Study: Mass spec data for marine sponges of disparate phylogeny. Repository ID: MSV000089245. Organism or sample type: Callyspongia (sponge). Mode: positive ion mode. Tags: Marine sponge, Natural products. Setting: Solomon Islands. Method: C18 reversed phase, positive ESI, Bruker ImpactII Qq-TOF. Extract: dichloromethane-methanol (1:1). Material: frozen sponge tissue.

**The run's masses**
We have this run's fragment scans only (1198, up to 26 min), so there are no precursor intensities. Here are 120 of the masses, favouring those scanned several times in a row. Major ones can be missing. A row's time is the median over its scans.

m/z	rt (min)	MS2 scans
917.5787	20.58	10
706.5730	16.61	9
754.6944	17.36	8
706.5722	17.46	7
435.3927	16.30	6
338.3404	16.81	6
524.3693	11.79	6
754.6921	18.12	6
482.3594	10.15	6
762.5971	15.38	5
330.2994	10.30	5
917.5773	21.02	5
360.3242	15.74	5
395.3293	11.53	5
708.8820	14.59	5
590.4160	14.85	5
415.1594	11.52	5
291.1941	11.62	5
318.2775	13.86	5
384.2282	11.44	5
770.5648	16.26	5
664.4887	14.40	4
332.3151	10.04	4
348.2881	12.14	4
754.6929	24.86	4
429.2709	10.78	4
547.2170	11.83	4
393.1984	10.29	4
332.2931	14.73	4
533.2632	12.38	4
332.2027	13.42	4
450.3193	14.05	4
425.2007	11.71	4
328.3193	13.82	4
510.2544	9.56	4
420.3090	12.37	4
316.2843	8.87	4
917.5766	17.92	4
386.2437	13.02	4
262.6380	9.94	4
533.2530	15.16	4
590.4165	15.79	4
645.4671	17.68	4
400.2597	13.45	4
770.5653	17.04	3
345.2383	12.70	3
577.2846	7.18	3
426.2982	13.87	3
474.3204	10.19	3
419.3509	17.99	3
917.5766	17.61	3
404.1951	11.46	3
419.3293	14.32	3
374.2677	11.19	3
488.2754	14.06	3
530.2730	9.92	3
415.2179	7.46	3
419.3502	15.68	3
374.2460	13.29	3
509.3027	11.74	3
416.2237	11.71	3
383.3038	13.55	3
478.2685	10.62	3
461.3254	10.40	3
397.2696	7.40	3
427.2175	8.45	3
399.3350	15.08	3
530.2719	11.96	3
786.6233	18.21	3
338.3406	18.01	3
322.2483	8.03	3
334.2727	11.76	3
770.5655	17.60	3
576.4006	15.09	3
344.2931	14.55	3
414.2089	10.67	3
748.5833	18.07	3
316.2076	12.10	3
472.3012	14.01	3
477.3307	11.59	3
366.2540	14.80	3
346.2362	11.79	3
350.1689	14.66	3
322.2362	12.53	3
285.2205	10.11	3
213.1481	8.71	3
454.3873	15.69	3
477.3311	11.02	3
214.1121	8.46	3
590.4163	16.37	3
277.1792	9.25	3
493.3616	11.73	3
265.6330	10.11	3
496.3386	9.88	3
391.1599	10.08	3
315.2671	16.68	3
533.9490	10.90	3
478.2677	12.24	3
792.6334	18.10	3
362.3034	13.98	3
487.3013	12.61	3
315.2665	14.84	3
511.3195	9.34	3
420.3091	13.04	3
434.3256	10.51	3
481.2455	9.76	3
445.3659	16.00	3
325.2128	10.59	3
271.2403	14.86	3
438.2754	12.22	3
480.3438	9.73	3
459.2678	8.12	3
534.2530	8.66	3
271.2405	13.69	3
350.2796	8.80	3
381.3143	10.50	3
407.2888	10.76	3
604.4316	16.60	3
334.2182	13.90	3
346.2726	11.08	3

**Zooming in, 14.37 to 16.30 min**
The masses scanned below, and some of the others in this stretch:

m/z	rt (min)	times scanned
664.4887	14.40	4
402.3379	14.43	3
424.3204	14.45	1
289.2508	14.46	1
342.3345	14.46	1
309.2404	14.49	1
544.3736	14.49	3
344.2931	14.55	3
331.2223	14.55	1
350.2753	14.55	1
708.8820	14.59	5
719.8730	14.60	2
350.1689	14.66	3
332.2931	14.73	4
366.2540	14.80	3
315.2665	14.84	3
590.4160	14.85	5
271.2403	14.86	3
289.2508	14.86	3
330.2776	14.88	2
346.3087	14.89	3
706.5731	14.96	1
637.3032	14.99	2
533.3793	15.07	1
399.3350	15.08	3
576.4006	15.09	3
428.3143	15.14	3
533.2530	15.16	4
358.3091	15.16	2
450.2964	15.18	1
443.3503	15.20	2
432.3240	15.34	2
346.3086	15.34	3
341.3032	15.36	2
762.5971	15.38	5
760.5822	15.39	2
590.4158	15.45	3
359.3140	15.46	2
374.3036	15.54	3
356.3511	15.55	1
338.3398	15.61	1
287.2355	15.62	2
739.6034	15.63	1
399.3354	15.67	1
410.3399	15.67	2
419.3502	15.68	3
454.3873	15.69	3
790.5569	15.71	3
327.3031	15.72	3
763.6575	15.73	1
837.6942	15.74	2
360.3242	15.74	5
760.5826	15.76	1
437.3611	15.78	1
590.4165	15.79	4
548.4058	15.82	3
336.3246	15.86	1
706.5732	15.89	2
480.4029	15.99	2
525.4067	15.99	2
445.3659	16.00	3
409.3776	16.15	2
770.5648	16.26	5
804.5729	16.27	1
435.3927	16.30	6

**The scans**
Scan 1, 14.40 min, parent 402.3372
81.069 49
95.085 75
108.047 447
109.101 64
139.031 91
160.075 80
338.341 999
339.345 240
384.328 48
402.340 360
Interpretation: Likely formula C23H47NO2S ([M+H]+, ion C23H48NO2S+). Likely class: Prenol lipids.
Structure candidates for C23H47NO2S [M+H]+, most likely first:
- 0.49 sinulasulfoxide, CC(C)CCCC(C)CCCC(C)CCCC(C)CC(=O)NCC[S+](C)[O-]
- 0.51 none of these
Fragment ions:
- 81.069 C6H9+
- 95.085 C7H11+
- 108.047 C3H10NOS+
- 109.101 C8H13+
- 338.341 C22H44NO+ loss of CH4OS
- 384.328 C23H46NOS+ loss of H2O
- 402.340 C23H48NO2S+ (precursor)

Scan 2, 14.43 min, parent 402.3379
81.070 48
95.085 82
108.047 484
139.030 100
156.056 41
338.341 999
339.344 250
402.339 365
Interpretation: Likely formula C23H47NO2S ([M+H]+, ion C23H48NO2S+). Likely class: Prenol lipids.
Structure candidates for C23H47NO2S [M+H]+, most likely first:
- 0.49 sinulasulfoxide, CC(C)CCCC(C)CCCC(C)CCCC(C)CC(=O)NCC[S+](C)[O-]
- 0.51 none of these
Fragment ions:
- 81.070 C6H9+
- 95.085 C7H11+
- 108.047 C3H10NOS+
- 338.341 C22H44NO+ loss of CH4OS
- 402.339 C23H48NO2S+ (precursor)

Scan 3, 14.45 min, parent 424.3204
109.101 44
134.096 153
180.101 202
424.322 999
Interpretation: Comes out with scan 1, and the two masses fit one molecule, C23H47NO2S, as [M+H]+ there and [M+Na]+ here. So this ion is probably C23H47NNaO2S+.

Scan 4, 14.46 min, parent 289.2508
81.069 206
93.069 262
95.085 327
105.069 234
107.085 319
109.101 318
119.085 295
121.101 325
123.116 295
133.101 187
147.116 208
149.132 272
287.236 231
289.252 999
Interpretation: The ion is C20H33O+.
Fragment ions:
- 81.069 C6H9+
- 93.069 C7H9+ loss of C13H24O
- 95.085 C7H11+ loss of C13H22O
- 105.069 C8H9+ loss of C12H24O
- 107.085 C8H11+ loss of C12H22O
- 109.101 C8H13+ loss of C12H20O
- 119.085 C9H11+ loss of C11H22O
- 121.101 C9H13+ loss of C11H20O
- 123.116 C9H15+ loss of C11H18O
- 133.101 C10H13+ loss of C10H20O
- 147.116 C11H15+ loss of C9H18O
- 149.132 C11H17+ loss of C9H16O
- 289.252 C20H33O+ (precursor)

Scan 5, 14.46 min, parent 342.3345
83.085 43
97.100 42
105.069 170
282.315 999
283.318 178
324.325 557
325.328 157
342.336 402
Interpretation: Likely formula C21H43NO2 ([M+H]+, ion C21H44NO2+).
Fragment ions:
- 83.085 C6H11+
- 97.100 C7H13+
- 105.069 C8H9+
- 282.315 C19H40N+ loss of C2H4O2
- 324.325 C21H42NO+ loss of H2O
- 342.336 C21H44NO2+ (precursor)

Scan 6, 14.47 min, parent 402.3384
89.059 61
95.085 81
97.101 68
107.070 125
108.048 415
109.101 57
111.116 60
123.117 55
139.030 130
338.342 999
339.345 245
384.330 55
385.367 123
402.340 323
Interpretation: Likely formula C23H47NO2S ([M+H]+, ion C23H48NO2S+). Likely class: Prenol lipids.
Structure candidates for C23H47NO2S [M+H]+, most likely first:
- 0.49 sinulasulfoxide, CC(C)CCCC(C)CCCC(C)CCCC(C)CC(=O)NCC[S+](C)[O-]
- 0.51 none of these
Fragment ions:
- 95.085 C7H11+
- 97.101 C7H13+
- 108.048 C3H10NOS+
- 109.101 C8H13+
- 111.116 C8H15+
- 123.117 C9H15+
- 338.342 C22H44NO+ loss of CH4OS
- 384.330 C23H46NOS+ loss of H2O
- 402.340 C23H48NO2S+ (precursor)

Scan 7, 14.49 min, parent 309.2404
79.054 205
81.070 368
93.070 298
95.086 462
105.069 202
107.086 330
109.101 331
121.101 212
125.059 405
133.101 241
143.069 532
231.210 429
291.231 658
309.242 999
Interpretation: The ion is C19H33O3+.
Fragment ions:
- 79.054 C6H7+
- 81.070 C6H9+
- 93.070 C7H9+
- 95.086 C7H11+
- 105.069 C8H9+
- 107.086 C8H11+
- 109.101 C8H13+
- 121.101 C9H13+ loss of C10H20O3
- 125.059 C7H9O2+ loss of C12H24O
- 133.101 C10H13+ loss of C9H20O3
- 143.069 C7H11O3+ loss of C12H22
- 231.210 C17H27+ loss of C2H6O3
- 291.231 C19H31O2+ loss of H2O
- 309.242 C19H33O3+ (precursor)

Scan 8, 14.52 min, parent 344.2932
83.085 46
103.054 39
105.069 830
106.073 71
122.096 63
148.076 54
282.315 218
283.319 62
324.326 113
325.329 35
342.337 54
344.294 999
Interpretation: The ion is C23H38NO+.
Fragment ions:
- 83.085 C6H11+
- 103.054 C8H7+
- 105.069 C8H9+
- 122.096 C8H12N+
- 148.076 C9H10NO+ loss of C14H28
- 344.294 C23H38NO+ (precursor)

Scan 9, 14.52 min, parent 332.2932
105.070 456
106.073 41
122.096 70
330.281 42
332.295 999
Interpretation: Likely formula C22H37NO ([M+H]+, ion C22H38NO+). Likely class: Fatty Acyls.
Fragment ions:
- 105.070 C8H9+
- 122.096 C8H12N+
- 332.295 C22H38NO+ (precursor)

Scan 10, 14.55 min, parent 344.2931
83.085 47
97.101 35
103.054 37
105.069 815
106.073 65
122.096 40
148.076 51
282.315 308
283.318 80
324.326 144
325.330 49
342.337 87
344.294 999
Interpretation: The ion is C23H38NO+.
Fragment ions:
- 83.085 C6H11+
- 97.101 C7H13+
- 103.054 C8H7+
- 105.069 C8H9+
- 122.096 C8H12N+
- 148.076 C9H10NO+ loss of C14H28
- 344.294 C23H38NO+ (precursor)

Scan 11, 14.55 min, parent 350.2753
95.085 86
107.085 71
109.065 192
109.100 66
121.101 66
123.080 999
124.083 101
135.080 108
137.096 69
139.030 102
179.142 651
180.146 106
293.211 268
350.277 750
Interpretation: Likely formula C22H36O3 ([M+H]+, ion C22H37O3+). What was isolated is the M+1 isotope of that ion.

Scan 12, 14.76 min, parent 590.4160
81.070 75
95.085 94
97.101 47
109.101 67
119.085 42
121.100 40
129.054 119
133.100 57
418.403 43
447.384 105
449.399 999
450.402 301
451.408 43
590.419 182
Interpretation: The ion is C31H61NO7P+. Likely class: Glycerophospholipids.
Fragment ions:
- 81.070 C6H9+
- 95.085 C7H11+
- 97.101 C7H13+
- 109.101 C8H13+
- 119.085 C9H11+
- 121.100 C9H13+
- 129.054 C6H9O3+
- 133.100 C10H13+
- 418.403 C28H52NO+ loss of C3H9O6P
- 447.384 C29H51O3+
- 449.399 C29H53O3+ loss of C2H8NO4P
- 590.419 C31H61NO7P+ (precursor)

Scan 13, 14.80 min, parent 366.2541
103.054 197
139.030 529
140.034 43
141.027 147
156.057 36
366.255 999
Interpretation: The ion is C22H37ClNO+. Likely class: Benzene and substituted derivatives.
Fragment ions:
- 103.054 C8H7+
- 139.030 C8H8Cl+
- 156.057 C8H11ClN+
- 366.255 C22H37ClNO+ (precursor)

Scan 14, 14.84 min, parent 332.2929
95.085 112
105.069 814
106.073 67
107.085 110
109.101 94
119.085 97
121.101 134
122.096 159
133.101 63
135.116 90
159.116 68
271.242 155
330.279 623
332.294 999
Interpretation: Likely formula C22H37NO ([M+H]+, ion C22H38NO+).
Fragment ions:
- 95.085 C7H11+
- 105.069 C8H9+
- 107.085 C8H11+
- 109.101 C8H13+
- 119.085 C9H11+
- 121.101 C9H13+
- 122.096 C8H12N+
- 133.101 C10H13+ loss of C12H25NO
- 135.116 C10H15+ loss of C12H23NO
- 159.116 C12H15+ loss of C10H23NO
- 271.242 C20H31+ loss of C2H7NO
- 332.294 C22H38NO+ (precursor)

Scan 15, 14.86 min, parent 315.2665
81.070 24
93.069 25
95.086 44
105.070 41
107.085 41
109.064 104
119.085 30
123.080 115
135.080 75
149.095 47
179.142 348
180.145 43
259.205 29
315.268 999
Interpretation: The ion is C22H35O+.
Structure candidates for C22H34O [M+H]+, most likely first:
- 0.11 CCCCCC1=CC2=C(C(C)C1)C1C=C(C)CCC1C(C)(C)O2
- 0.11 CC(C)=CCCC(C)=CCC1CC(CC=C(C)C)C(C)=CC1=O
- 0.78 none of these
Fragment ions:
- 81.070 C6H9+
- 93.069 C7H9+
- 95.086 C7H11+
- 105.070 C8H9+
- 107.085 C8H11+
- 109.064 C7H9O+
- 119.085 C9H11+ loss of C13H24O
- 123.080 C8H11O+ loss of C14H24
- 135.080 C9H11O+ loss of C13H24
- 149.095 C10H13O+ loss of C12H22
- 179.142 C12H19O+ loss of C10H16
- 259.205 C18H27O+ loss of C4H8
- 315.268 C22H35O+ (precursor)

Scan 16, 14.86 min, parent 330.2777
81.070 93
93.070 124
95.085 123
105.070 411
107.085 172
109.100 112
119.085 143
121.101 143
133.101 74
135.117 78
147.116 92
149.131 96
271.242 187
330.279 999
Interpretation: The ion is C22H36NO+.
Fragment ions:
- 81.070 C6H9+
- 93.070 C7H9+
- 95.085 C7H11+
- 105.070 C8H9+
- 107.085 C8H11+
- 109.100 C8H13+
- 119.085 C9H11+
- 121.101 C9H13+
- 133.101 C10H13+ loss of C12H23NO
- 135.117 C10H15+ loss of C12H21NO
- 147.116 C11H15+ loss of C11H21NO
- 149.131 C11H17+ loss of C11H19NO
- 271.242 C20H31+ loss of C2H5NO
- 330.279 C22H36NO+ (precursor)

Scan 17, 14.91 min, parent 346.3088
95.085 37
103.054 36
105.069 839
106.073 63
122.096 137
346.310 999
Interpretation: Likely formula C23H39NO ([M+H]+, ion C23H40NO+). Likely class: Fatty Acyls.
Structure candidates for C23H39NO [M+H]+, most likely first:
- 0.05 N-(2-phenylethyl)pentadecanamide, CCCCCCCCCCCCCCC(=O)NCCc1ccccc1
- 0.95 none of these
Fragment ions:
- 95.085 C7H11+
- 103.054 C8H7+
- 105.069 C8H9+
- 122.096 C8H12N+
- 346.310 C23H40NO+ (precursor)

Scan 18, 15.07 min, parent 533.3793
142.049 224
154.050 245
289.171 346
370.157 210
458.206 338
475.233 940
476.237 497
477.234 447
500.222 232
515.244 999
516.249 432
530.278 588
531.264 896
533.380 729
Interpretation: By mass alone: 154.050 C7H8NO3+, 142.049 C6H8NO3+.

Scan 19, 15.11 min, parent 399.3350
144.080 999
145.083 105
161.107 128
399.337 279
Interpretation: Putatively N-Palmitoyltryptamine (C26H42N2O, [M+H]+): C(CCCCCCCCCCCCC)CC(=O)NCCc1c[nH]c2ccccc12 The spectrum does not place double bonds or branches. (Indoles and derivatives).
Fragment ions:
- 144.080 C10H10N+
- 161.107 C10H13N2+
- 399.337 C26H43N2O+ (precursor)

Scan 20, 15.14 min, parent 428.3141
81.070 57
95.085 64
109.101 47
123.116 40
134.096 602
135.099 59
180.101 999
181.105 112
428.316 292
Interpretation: Likely formula C27H41NO3 ([M+H]+, ion C27H42NO3+). Likely class: Macrolide lactams.
Structure candidates for C27H41NO3 [M+H]+, most likely first:
- 0.17 C=CCCCC1CC(C)CCC(C)CC(C)C(=O)N(C)C(Cc2ccccc2)C(=O)O1
- 0.83 none of these
Fragment ions:
- 81.070 C6H9+
- 95.085 C7H11+
- 109.101 C8H13+
- 123.116 C9H15+
- 134.096 C9H12N+
- 180.101 C10H14NO2+
- 428.316 C27H42NO3+ (precursor)

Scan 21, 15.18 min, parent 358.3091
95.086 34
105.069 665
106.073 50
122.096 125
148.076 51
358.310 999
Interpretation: Likely formula C24H39NO ([M+H]+, ion C24H40NO+).
Fragment ions:
- 95.086 C7H11+
- 105.069 C8H9+
- 122.096 C8H12N+
- 148.076 C9H10NO+
- 358.310 C24H40NO+ (precursor)

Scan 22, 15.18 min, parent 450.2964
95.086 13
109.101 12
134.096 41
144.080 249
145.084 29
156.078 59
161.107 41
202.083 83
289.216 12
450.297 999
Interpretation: Elutes with scan 20, and together they fit one molecule, C27H41NO3, as [M+H]+ there and [M+Na]+ here. That would make the ion C27H41NNaO3+.
Fragment ions:
- 95.086 C7H11+
- 109.101 C8H13+
- 134.096 C9H12N+
- 144.080 C10H10N+
- 156.078 C9H11NNa+
- 202.083 C10H13NNaO2+
- 289.216 C19H29O2+ loss of C8H12NNaO
- 450.297 C27H41NNaO3+ (precursor)

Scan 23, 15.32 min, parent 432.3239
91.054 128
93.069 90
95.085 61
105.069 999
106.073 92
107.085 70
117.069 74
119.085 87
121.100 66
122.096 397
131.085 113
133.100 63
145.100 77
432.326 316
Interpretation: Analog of FA 22:6 amide of dopamine; mass difference -31.9898, -O2. (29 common, 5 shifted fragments) Formula C30H41NO, [M+H]+. Probably two oxygens fewer; the site is not known. Treat the relationship as a lead only.
Fragment ions:
- 91.054 C7H7+
- 93.069 C7H9+
- 95.085 C7H11+
- 105.069 C8H9+
- 107.085 C8H11+
- 117.069 C9H9+
- 119.085 C9H11+
- 121.100 C9H13+
- 122.096 C8H12N+
- 131.085 C10H11+
- 133.100 C10H13+
- 145.100 C11H13+
- 432.326 C30H42NO+ (precursor)

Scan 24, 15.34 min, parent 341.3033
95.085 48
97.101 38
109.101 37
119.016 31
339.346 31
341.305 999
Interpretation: The ion is C21H41O3+.
Structure candidates for C21H40O3 [M+H]+, most likely first:
- 0.11 Glycidyl stearate, CCCCCCCCCCCCCCCCCC(=O)OCC1CO1
- 0.04 [(Z)-octadec-9-enyl] 2-hydroxypropanoate, CCCCCCCCC=CCCCCCCCCOC(=O)C(C)O
- 0.85 none of these
Fragment ions:
- 95.085 C7H11+
- 97.101 C7H13+
- 109.101 C8H13+
- 341.305 C21H41O3+ (precursor)

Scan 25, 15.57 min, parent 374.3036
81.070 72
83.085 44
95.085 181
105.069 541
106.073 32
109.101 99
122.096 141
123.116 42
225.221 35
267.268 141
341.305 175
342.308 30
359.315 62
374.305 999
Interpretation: The ion is C24H40NO2+. Likely class: Fatty Acyls.
Fragment ions:
- 81.070 C6H9+
- 83.085 C6H11+
- 95.085 C7H11+
- 105.069 C8H9+
- 109.101 C8H13+
- 122.096 C8H12N+
- 123.116 C9H15+
- 225.221 C15H29O+ loss of C9H11NO
- 267.268 C18H35O+ loss of C6H5NO
- 374.305 C24H40NO2+ (precursor)

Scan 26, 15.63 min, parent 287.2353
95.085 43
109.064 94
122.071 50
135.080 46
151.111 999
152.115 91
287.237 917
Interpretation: The ion is C20H31O+.
Fragment ions:
- 95.085 C7H11+ loss of C13H20O
- 109.064 C7H9O+ loss of C13H22
- 135.080 C9H11O+ loss of C11H20
- 151.111 C10H15O+ loss of C10H16
- 287.237 C20H31O+ (precursor)

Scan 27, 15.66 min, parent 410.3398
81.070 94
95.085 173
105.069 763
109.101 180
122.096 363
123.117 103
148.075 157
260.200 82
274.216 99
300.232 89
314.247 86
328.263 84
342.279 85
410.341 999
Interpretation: Likely formula C28H43NO ([M+H]+, ion C28H44NO+).
Fragment ions:
- 81.070 C6H9+
- 95.085 C7H11+
- 105.069 C8H9+
- 109.101 C8H13+
- 122.096 C8H12N+
- 123.117 C9H15+
- 148.075 C9H10NO+
- 260.200 C17H26NO+ loss of C11H18
- 274.216 C18H28NO+ loss of C10H16
- 300.232 C20H30NO+ loss of C8H14
- 314.247 C21H32NO+ loss of C7H12
- 328.263 C22H34NO+ loss of C6H10
- 342.279 C23H36NO+ loss of C5H8
- 410.341 C28H44NO+ (precursor)

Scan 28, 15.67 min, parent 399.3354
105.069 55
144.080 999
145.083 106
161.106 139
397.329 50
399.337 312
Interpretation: Tentatively N-Palmitoyltryptamine, CCCCCCCCCCCCCCCC(=O)NCCc1c[nH]c2ccccc12 or a related isomer (C26H42N2O, [M+H]+). Likely class: Indoles and derivatives.
Fragment ions:
- 105.069 C8H9+
- 144.080 C10H10N+
- 161.106 C10H13N2+
- 399.337 C26H43N2O+ (precursor)

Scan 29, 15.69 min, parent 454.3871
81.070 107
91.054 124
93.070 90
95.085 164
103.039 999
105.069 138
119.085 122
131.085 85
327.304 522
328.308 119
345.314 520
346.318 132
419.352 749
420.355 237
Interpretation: A weak lead: MG 24:3, C27H48O4, [M+NH4]+.
Fragment ions:
- 81.070 C6H9+
- 91.054 C7H7+
- 93.070 C7H9+
- 95.085 C7H11+
- 103.039 C4H7O3+
- 105.069 C8H9+
- 119.085 C9H11+
- 131.085 C10H11+
- 327.304 C24H39+
- 345.314 C24H41O+
- 419.352 C27H47O3+ loss of H2O + NH3

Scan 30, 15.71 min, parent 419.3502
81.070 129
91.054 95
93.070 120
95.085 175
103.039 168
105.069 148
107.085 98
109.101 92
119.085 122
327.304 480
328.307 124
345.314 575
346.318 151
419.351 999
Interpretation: Comes out with scan 29, and the two masses fit one molecule, C27H48O4, as [M+NH4]+ there and [M+H-H2O]+ here. That would make the ion C27H47O3+.
Fragment ions:
- 81.070 C6H9+
- 91.054 C7H7+
- 93.070 C7H9+
- 95.085 C7H11+
- 103.039 C4H7O3+
- 105.069 C8H9+
- 107.085 C8H11+
- 109.101 C8H13+
- 119.085 C9H11+
- 327.304 C24H39+ loss of C3H8O3
- 345.314 C24H41O+ loss of C3H6O2
- 419.351 C27H47O3+ (precursor)

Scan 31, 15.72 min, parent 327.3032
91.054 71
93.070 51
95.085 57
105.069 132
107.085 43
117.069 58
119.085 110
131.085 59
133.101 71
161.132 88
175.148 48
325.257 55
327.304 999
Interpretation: The ion is C24H39+.
Fragment ions:
- 91.054 C7H7+
- 93.070 C7H9+
- 95.085 C7H11+
- 105.069 C8H9+
- 107.085 C8H11+
- 117.069 C9H9+
- 119.085 C9H11+
- 131.085 C10H11+ loss of C14H28
- 133.101 C10H13+ loss of C14H26
- 161.132 C12H17+ loss of C12H22
- 175.148 C13H19+ loss of C11H20
- 327.304 C24H39+ (precursor)

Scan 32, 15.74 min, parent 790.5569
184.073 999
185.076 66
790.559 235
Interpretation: Likely formula C42H80NO10P ([M+H]+, ion C42H81NO10P+). Likely class: Glycerophospholipids.
Fragment ions:
- 184.073 C5H15NO4P+
- 790.559 C42H81NO10P+ (precursor)

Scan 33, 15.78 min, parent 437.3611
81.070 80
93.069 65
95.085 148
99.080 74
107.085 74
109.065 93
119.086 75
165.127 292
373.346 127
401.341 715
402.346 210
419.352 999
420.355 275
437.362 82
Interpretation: Likely formula C27H48O4 ([M+H]+, ion C27H49O4+).
Fragment ions:
- 81.070 C6H9+
- 93.069 C7H9+
- 95.085 C7H11+
- 99.080 C6H11O+
- 107.085 C8H11+
- 109.065 C7H9O+
- 119.086 C9H11+
- 165.127 C11H17O+
- 373.346 C26H45O+ loss of CH2O2 + H2O
- 401.341 C27H45O2+ loss of 2 H2O
- 419.352 C27H47O3+ loss of H2O
- 437.362 C27H49O4+ (precursor)

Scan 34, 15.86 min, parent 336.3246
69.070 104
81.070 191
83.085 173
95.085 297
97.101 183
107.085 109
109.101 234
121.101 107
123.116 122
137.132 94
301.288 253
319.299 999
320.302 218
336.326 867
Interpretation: The ion is C22H42NO+.
Fragment ions:
- 69.070 C5H9+
- 81.070 C6H9+
- 83.085 C6H11+
- 95.085 C7H11+
- 97.101 C7H13+
- 107.085 C8H11+
- 109.101 C8H13+
- 121.101 C9H13+
- 123.116 C9H15+
- 137.132 C10H17+ loss of C12H25NO
- 301.288 C22H37+ loss of H2O + NH3
- 319.299 C22H39O+ loss of NH3
- 336.326 C22H42NO+ (precursor)

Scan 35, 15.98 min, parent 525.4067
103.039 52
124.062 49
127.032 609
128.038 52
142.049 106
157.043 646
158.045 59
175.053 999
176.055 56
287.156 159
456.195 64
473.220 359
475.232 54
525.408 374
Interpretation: By mass alone: 142.049 C6H8NO3+, 103.039 C4H7O3+.

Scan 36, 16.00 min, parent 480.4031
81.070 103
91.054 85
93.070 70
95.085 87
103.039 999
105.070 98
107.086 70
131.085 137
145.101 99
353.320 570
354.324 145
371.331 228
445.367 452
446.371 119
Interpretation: Likely formula C29H50O4 ([M+NH4]+, ion C29H54NO4+).
Fragment ions:
- 81.070 C6H9+
- 91.054 C7H7+
- 93.070 C7H9+
- 95.085 C7H11+
- 103.039 C4H7O3+
- 105.070 C8H9+
- 107.086 C8H11+
- 131.085 C10H11+
- 145.101 C11H13+
- 353.320 C26H41+
- 371.331 C26H43O+
- 445.367 C29H49O3+ loss of H2O + NH3

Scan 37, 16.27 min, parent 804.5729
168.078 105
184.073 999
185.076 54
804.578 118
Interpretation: Ion formula probably C43H83NO10P+.
Fragment ions:
- 168.078 C5H15NO3P+
- 184.073 C5H15NO4P+
- 804.578 C43H83NO10P+ (precursor)

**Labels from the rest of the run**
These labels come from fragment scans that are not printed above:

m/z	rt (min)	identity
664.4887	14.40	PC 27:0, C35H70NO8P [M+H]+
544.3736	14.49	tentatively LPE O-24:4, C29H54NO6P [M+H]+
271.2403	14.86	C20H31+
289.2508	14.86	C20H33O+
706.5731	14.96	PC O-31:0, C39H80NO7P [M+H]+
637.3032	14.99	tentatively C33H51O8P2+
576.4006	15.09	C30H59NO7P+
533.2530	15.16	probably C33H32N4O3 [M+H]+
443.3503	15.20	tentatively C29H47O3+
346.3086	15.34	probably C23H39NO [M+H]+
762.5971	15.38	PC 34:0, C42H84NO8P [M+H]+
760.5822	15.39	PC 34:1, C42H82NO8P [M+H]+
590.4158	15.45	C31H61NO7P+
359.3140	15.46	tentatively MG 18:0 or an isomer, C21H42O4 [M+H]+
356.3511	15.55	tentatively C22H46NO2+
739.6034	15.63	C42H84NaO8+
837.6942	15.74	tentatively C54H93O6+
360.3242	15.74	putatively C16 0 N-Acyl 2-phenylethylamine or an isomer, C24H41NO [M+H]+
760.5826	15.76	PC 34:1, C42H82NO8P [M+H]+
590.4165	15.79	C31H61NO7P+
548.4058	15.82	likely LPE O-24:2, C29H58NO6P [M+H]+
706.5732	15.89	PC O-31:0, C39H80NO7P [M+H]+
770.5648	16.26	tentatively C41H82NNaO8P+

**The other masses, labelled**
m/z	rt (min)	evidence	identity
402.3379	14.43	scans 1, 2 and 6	probably C23H47NO2S [M+H]+
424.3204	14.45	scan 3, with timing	probably [M+Na]+ of the molecule that gives 402.3379 (C23H47NO2S)
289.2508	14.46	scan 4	C20H33O+
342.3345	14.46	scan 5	probably C21H43NO2 [M+H]+
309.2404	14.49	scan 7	C19H33O3+
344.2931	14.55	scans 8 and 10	C23H38NO+
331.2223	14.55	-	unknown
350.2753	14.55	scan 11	perhaps an isotope peak of C22H37O3+
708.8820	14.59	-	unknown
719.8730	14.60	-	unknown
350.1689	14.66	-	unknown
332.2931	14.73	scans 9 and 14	probably C22H37NO [M+H]+
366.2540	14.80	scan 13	C22H37ClNO+
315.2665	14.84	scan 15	C22H35O+
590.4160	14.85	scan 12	C31H61NO7P+
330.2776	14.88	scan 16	C22H36NO+
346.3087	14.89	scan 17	probably C23H39NO [M+H]+
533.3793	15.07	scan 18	unknown
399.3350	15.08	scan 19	putatively N-Palmitoyltryptamine or an isomer, C26H42N2O [M+H]+
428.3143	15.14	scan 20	probably C27H41NO3 [M+H]+
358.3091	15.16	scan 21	probably C24H39NO [M+H]+
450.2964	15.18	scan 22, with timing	probably [M+Na]+ of the molecule that gives 428.3143 (C27H41NO3)
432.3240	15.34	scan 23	probably C30H41NO [M+H]+
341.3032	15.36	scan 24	C21H41O3+
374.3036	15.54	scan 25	C24H40NO2+
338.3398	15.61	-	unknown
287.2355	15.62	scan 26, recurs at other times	C20H31O+ (perhaps background, or a peak's tail)
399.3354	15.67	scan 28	tentatively N-Palmitoyltryptamine or an isomer, C26H42N2O [M+H]+
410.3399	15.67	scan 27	probably C28H43NO [M+H]+
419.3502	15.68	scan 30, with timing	probably [M+H-H2O]+ of the molecule that gives 454.3873 (tentatively MG 24:3)
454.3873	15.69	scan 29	tentatively MG 24:3, C27H48O4 [M+NH4]+
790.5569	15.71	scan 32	probably C42H80NO10P [M+H]+
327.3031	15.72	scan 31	C24H39+
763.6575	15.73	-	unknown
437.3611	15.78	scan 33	probably C27H48O4 [M+H]+
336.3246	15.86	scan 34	C22H42NO+
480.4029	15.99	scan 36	probably C29H50O4 [M+NH4]+
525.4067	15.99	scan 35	unknown
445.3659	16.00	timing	probably [M+H-H2O]+ of the molecule that gives 480.4029 (C29H50O4)
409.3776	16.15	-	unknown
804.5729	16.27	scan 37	tentatively C43H83NO10P+
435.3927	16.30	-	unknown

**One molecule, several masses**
- At 14.43 min, 2 masses probably come from one molecule, C23H47NO2S: 402.3379 [M+H]+ and 424.3204 [M+Na]+.
- At 15.14 min, 2 masses probably come from one molecule, C27H41NO3: 428.3143 [M+H]+ and 450.2964 [M+Na]+.
- At 15.69 min, 2 masses probably come from one molecule, tentatively MG 24:3 (C27H48O4): 454.3873 [M+NH4]+ and 419.3502 [M+H-H2O]+.
- At 15.99 min, 2 masses probably come from one molecule, C29H50O4: 480.4029 [M+NH4]+ and 445.3659 [M+H-H2O]+.